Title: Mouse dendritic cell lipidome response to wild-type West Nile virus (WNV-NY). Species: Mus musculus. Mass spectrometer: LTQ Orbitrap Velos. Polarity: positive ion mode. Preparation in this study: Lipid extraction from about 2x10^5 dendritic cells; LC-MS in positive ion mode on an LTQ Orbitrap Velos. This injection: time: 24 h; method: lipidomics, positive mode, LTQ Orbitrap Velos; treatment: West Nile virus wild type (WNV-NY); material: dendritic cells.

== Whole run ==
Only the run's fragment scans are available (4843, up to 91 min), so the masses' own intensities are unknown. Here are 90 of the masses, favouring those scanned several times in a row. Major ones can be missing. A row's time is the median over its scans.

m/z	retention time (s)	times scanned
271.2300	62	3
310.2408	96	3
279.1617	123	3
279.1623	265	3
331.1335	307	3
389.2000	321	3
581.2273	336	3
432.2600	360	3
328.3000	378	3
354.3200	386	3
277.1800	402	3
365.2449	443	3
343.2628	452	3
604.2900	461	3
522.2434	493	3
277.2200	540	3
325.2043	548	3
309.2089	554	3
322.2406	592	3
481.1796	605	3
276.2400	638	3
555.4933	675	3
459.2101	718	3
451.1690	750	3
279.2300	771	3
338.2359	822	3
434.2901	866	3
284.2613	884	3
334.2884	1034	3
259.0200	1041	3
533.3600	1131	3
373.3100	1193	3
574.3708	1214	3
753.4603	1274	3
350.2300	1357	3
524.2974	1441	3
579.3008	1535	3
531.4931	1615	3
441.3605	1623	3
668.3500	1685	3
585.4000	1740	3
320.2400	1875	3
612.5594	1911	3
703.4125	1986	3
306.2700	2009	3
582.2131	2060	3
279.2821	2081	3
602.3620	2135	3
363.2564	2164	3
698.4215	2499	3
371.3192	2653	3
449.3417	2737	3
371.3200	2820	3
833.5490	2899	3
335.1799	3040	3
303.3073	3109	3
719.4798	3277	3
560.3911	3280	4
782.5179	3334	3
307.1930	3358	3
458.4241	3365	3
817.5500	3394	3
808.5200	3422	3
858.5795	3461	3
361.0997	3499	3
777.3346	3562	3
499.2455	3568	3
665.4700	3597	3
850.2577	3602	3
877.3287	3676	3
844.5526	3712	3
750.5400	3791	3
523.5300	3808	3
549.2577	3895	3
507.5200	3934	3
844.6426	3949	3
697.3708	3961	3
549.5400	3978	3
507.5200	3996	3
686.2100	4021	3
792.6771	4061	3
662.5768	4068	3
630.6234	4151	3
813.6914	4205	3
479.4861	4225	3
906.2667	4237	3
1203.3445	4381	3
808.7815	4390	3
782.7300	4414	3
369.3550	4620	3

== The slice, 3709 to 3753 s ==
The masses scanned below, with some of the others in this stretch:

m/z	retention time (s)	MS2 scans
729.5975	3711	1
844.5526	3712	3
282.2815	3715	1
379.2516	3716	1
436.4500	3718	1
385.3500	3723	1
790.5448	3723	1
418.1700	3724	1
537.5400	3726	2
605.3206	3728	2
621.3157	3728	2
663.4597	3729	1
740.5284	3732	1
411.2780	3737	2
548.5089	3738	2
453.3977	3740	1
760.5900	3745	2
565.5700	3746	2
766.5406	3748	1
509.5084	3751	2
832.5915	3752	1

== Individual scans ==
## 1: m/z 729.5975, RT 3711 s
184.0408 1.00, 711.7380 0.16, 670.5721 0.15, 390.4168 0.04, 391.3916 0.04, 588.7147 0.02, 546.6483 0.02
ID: Best ion formula, uncertain: C41H82N2O6P+. Estimated probability 0.57.
Assigned peaks:
- 184.0408: C11H6NO2+

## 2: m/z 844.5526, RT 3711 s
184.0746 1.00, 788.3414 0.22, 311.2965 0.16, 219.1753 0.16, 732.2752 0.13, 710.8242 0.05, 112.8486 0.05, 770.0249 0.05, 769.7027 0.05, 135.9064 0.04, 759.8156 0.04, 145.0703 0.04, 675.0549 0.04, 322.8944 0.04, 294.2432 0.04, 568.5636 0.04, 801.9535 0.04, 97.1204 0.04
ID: Best ion formula, uncertain: C48H79NO9P+. A better scan would help confirm this. Estimated probability 0.72.
Assigned peaks:
- 184.0746: C5H15NO4P+
- 219.1753: C15H23O+
- 311.2965: C20H39O2+

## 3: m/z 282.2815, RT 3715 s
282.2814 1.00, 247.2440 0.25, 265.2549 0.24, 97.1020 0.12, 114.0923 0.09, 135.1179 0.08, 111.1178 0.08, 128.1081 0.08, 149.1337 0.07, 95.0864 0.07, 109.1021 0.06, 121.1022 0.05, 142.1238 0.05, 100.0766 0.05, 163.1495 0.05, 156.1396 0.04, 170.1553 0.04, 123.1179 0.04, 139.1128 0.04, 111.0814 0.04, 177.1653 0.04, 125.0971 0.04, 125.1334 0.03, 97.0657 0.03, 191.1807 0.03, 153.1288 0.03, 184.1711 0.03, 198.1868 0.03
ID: Ion formula C18H36NO+; adduct and structure open. Estimated probability 1.00. Likely class: Fatty Acyls.
Assigned peaks:
- 95.0864: C7H11+
- 97.0657: C6H9O+
- 97.1020: C7H13+
- 100.0766: C5H10NO+
- 109.1021: C8H13+
- 111.0814: C7H11O+
- 111.1178: C8H15+
- 114.0923: C6H12NO+
- 121.1022: C9H13+
- 123.1179: C9H15+
- 125.0971: C8H13O+
- 125.1334: C9H17+
- 128.1081: C7H14NO+
- 135.1179: C10H15+
- 139.1128: C9H15O+
- 142.1238: C8H16NO+
- 149.1337: C11H17+
- 153.1288: C10H17O+
- 156.1396: C9H18NO+
- 170.1553: C10H20NO+
- 184.1711: C11H22NO+ (C7H14 lost)
- 198.1868: C12H24NO+ (C6H12 lost)
- 247.2440: C18H31+ (H2O + NH3 lost)
- 265.2549: C18H33O+ (NH3 lost)
- 282.2814: C18H36NO+ (precursor)

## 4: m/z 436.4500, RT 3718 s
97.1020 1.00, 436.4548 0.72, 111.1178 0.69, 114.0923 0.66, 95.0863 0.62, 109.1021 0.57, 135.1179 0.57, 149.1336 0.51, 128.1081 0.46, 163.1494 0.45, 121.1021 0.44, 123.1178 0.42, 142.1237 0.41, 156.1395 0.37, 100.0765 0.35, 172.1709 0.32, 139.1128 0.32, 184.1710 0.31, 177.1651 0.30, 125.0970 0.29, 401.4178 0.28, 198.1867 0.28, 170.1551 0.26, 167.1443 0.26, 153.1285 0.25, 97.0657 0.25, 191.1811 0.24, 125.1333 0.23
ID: By mass alone: 172.1709 C10H22NO+, 170.1551 C10H20NO+, 167.1443 C11H19O+, 163.1494 C12H19+, 156.1395 C9H18NO+, 153.1285 C10H17O+, 149.1336 C11H17+, 142.1237 C8H16NO+, 139.1128 C9H15O+, 135.1179 C10H15+, 128.1081 C7H14NO+, 125.1333 C9H17+, 125.0970 C8H13O+, 123.1178 C9H15+, 121.1021 C9H13+, 114.0923 C6H12NO+, 111.1178 C8H15+, 109.1021 C8H13+, 100.0765 C5H10NO+, 97.1020 C7H13+, 97.0657 C6H9O+, 95.0863 C7H11+. Formula: undetermined. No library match.

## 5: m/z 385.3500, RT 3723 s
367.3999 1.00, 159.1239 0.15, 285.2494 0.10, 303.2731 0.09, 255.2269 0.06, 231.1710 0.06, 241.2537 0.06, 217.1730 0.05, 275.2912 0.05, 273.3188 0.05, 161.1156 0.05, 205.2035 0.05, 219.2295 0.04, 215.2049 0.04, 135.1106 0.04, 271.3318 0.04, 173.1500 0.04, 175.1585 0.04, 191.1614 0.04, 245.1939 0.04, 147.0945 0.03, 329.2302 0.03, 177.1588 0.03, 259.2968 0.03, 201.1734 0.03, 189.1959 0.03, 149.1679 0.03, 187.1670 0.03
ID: Best ion formula, uncertain: C27H45O+. May be an in-source fragment. Some main peaks are unassigned, so the spectrum may be mixed.

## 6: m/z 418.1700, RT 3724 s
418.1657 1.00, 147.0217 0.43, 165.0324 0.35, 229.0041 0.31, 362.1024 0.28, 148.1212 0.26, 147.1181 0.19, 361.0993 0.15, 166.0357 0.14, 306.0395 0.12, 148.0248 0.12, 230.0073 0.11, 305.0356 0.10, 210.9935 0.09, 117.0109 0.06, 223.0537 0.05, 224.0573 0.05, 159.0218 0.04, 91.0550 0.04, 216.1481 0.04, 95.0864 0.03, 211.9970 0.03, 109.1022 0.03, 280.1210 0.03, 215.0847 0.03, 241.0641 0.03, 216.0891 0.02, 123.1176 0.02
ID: By mass alone: 147.1181 C11H15+, 123.1176 C9H15+, 109.1022 C8H13+, 95.0864 C7H11+, 91.0550 C7H7+. Formula: undetermined. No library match.

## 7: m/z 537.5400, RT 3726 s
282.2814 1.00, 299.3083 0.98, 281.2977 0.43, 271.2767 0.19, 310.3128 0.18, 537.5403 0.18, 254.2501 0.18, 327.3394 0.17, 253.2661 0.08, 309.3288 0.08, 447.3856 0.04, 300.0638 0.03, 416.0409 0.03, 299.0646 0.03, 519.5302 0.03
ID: Ion C34H69N2O2+, likely [M+H]+ of C34H68N2O2; structure open. Estimated probability 0.99. Likely class: Fatty Acyls.
Assigned peaks:
- 253.2661: C16H33N2+
- 254.2501: C16H32NO+
- 271.2767: C16H35N2O+
- 281.2977: C18H37N2+
- 282.2814: C18H36NO+
- 299.3083: C18H39N2O+
- 309.3288: C20H41N2+
- 310.3128: C20H40NO+
- 327.3394: C20H43N2O+
- 537.5403: C34H69N2O2+ (precursor)

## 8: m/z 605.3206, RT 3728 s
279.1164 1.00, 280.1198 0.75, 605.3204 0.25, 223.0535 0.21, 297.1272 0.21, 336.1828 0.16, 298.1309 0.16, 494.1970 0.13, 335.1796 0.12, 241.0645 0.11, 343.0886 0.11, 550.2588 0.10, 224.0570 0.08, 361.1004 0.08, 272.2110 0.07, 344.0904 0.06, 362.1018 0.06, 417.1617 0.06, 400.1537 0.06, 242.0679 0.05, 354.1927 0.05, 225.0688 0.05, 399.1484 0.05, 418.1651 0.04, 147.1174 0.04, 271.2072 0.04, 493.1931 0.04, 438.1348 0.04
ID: Likely Bis (2,4-di-tert-butylphenyl) pentaerythritol diphosphite, CC(C)(C)c1ccc(OP2OCC3(CO2)COP(Oc2ccc(C(C)(C)C)cc2C(C)(C)C)OC3)c(C(C)(C)C)c1 or a close isomer (C33H50O6P2, [M+H]+).

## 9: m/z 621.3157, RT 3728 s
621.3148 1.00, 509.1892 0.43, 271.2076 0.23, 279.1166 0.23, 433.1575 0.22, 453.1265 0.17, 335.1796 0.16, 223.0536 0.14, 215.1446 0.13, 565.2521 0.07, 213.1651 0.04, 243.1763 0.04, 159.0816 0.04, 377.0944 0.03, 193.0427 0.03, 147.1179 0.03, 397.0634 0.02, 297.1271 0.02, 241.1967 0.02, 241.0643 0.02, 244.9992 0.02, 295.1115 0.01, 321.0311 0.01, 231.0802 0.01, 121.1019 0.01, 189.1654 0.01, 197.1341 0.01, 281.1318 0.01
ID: Ion C33H51O7P2+, likely [M+H]+ of C33H50O7P2; structure open. Estimated probability 0.96. Likely class: Benzene and substituted derivatives.
Assigned peaks:
- 147.1179: C11H15+
- 159.0816: C11H11O+
- 213.1651: C16H21+
- 215.1446: C15H19O+
- 223.0536: C11H12O3P+
- 241.0643: C11H14O4P+
- 241.1967: C18H25+
- 243.1763: C17H23O+
- 271.2076: C19H27O+
- 279.1166: C15H20O3P+
- 297.1271: C15H22O4P+
- 335.1796: C19H28O3P+
- 377.0944: C15H23O7P2+
- 397.0634: C17H19O7P2+
- 433.1575: C19H31O7P2+
- 453.1265: C21H27O7P2+
- 509.1892: C25H35O7P2+
- 565.2521: C29H43O7P2+ (C4H8 lost)
- 621.3148: C33H51O7P2+ (precursor)

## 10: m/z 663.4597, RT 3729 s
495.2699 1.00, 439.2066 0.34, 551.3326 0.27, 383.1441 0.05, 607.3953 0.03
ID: [M+H]+ of Tris(2,4-di-tert-butylphenyl)phosphate (C42H63O4P); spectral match. CC(C)(C)c1ccc(OP(=O)(Oc2ccc(C(C)(C)C)cc2C(C)(C)C)Oc2ccc(C(C)(C)C)cc2C(C)(C)C)c(C(C)(C)C)c1. Compound class: Organic acids and derivatives > Organic phosphoric acids and derivatives.
Assigned peaks:
- 383.1441: C22H24O4P+
- 439.2066: C26H32O4P+
- 495.2699: C30H40O4P+
- 551.3326: C34H48O4P+
- 607.3953: C38H56O4P+ (C4H8 lost)

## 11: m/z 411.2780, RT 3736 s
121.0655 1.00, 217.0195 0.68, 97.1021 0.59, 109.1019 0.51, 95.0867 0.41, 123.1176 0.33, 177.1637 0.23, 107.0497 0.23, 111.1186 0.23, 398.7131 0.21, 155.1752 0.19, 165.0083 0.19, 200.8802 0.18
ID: Best ion formula, uncertain: C23H39O6+. Estimated probability 0.87.
Candidates for C23H38O6 [M+H]+, with the chance of each:
- CCC(=CC(CC)C(OCOC)C(C)C(O)CO)COCc1ccc(OC)cc1 (12%)
- CC(=O)OC1CCC(=CC(=O)O)COC1(C)CCCC(C)C(C)(O)CC=C(C)C (7%)
- Myelochroic acid, C=C1C(=O)OC(CCCCCCCCCCCCCCCOC(C)=O)C1C(=O)O (4%)
- something else (77%)
Assigned peaks:
- 95.0867: C7H11+
- 97.1021: C7H13+
- 107.0497: C7H7O+
- 109.1019: C8H13+
- 111.1186: C8H15+
- 121.0655: C8H9O+
- 123.1176: C9H15+

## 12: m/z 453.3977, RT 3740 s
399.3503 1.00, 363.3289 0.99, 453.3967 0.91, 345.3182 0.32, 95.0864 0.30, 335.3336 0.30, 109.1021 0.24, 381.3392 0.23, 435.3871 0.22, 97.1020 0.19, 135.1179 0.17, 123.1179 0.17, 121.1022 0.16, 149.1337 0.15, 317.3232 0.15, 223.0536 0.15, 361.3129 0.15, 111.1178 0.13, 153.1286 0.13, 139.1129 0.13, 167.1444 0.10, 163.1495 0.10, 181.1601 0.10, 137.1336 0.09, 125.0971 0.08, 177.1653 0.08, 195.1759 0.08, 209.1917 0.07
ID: Ion formula C28H53O4+; adduct and structure open. Estimated probability 0.90.
Assigned peaks:
- 95.0864: C7H11+
- 97.1020: C7H13+
- 109.1021: C8H13+
- 111.1178: C8H15+
- 121.1022: C9H13+
- 123.1179: C9H15+
- 125.0971: C8H13O+
- 135.1179: C10H15+
- 137.1336: C10H17+
- 139.1129: C9H15O+
- 149.1337: C11H17+
- 153.1286: C10H17O+
- 163.1495: C12H19+
- 167.1444: C11H19O+
- 177.1653: C13H21+
- 181.1601: C12H21O+
- 195.1759: C13H23O+
- 209.1917: C14H25O+
- 317.3232: C23H41+
- 335.3336: C23H43O+
- 363.3289: C24H43O2+ (C4H10O2 lost)
- 381.3392: C24H45O3+ (C4H8O lost)
- 399.3503: C24H47O4+ (C4H6 lost)
- 435.3871: C28H51O3+ (H2O lost)
- 453.3967: C28H53O4+ (precursor)

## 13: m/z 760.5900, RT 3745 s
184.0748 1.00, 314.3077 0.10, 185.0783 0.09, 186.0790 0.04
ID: phosphatidylcholine; PC 34:1; C42H82NO8P; [M+H]+.
Assigned peaks:
- 184.0748: C5H15NO4P+
- 314.3077: C19H40NO2+

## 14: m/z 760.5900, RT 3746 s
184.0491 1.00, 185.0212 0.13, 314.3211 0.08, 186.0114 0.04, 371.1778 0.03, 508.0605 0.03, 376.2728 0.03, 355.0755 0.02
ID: Ion formula C42H83NO8P+; adduct and structure open. A better scan would help confirm this.

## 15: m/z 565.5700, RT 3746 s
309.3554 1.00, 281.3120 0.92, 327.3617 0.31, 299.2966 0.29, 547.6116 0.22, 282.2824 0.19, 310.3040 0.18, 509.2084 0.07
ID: Ion formula C36H73N2O2+; adduct and structure open. A better scan would help confirm this.

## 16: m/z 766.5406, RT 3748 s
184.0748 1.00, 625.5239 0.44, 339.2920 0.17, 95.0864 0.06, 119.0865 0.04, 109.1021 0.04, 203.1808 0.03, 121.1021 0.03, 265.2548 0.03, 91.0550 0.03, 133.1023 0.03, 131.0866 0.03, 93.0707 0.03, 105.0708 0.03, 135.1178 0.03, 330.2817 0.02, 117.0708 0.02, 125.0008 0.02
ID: Ion formula C43H77NO8P+; adduct and structure open. Estimated probability 1.00. Likely class: Glycerophospholipids.
Assigned peaks:
- 95.0864: C7H11+
- 109.1021: C8H13+
- 119.0865: C9H11+
- 184.0748: C5H15NO4P+
- 339.2920: C21H39O3+
- 625.5239: C41H69O4+

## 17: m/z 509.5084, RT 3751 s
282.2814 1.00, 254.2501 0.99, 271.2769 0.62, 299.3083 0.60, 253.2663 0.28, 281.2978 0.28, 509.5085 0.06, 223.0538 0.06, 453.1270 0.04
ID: Ion C32H65N2O2+, likely [M+H]+ of C32H64N2O2; structure open. Estimated probability 0.91. Likely class: Fatty Acyls.
Candidates for C32H64N2O2 [M+H]+, with the chance of each:
- N-[2-(tetradecanoylamino)ethyl]hexadecanamide, CCCCCCCCCCCCCCCC(=O)NCCNC(=O)CCCCCCCCCCCCC (50%)
- something else (50%)
Assigned peaks:
- 253.2663: C16H33N2+
- 254.2501: C16H32NO+
- 271.2769: C16H35N2O+
- 281.2978: C18H37N2+
- 282.2814: C18H36NO+
- 299.3083: C18H39N2O+
- 509.5085: C32H65N2O2+ (precursor)

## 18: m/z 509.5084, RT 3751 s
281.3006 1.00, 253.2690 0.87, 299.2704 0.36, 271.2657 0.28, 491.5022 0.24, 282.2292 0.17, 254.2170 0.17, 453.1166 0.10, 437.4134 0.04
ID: Ion formula C32H65N2O2+; adduct and structure open. A better scan would help confirm this. Some main peaks are unassigned, so the spectrum may be mixed.

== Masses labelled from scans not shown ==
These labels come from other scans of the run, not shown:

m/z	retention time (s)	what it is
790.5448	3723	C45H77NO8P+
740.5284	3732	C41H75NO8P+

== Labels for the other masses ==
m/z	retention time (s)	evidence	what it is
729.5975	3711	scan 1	tentatively C41H82N2O6P+
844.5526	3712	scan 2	tentatively C48H79NO9P+
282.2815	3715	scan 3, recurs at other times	C18H36NO+ (perhaps background, or a peak's tail)
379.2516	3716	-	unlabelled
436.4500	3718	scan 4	unlabelled
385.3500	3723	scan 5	tentatively C27H45O+ (the spectrum may be mixed)
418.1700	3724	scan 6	unlabelled
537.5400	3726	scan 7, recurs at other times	probably C34H68N2O2 [M+H]+ (perhaps background, or a peak's tail)
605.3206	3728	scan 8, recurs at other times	likely Bis (2,4-di-tert-butylphenyl) pentaerythritol diphosphite or an isomer, C33H50O6P2 [M+H]+, usually a lab contaminant (perhaps background, or a peak's tail)
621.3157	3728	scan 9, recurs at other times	probably C33H50O7P2 [M+H]+ (perhaps background, or a peak's tail)
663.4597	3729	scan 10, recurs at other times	putatively Tris(2,4-di-tert-butylphenyl)phosphate, C42H63O4P [M+H]+, usually a lab contaminant (perhaps background, or a peak's tail)
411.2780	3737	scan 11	tentatively C23H39O6+
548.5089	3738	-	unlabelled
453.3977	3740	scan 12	C28H53O4+
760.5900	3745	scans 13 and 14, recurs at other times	PC 34:1, C42H82NO8P [M+H]+ (perhaps background, or a peak's tail)
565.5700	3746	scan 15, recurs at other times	probably C36H73N2O2+ (perhaps background, or a peak's tail)
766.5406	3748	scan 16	C43H77NO8P+
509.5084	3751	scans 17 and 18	probably C32H64N2O2 [M+H]+
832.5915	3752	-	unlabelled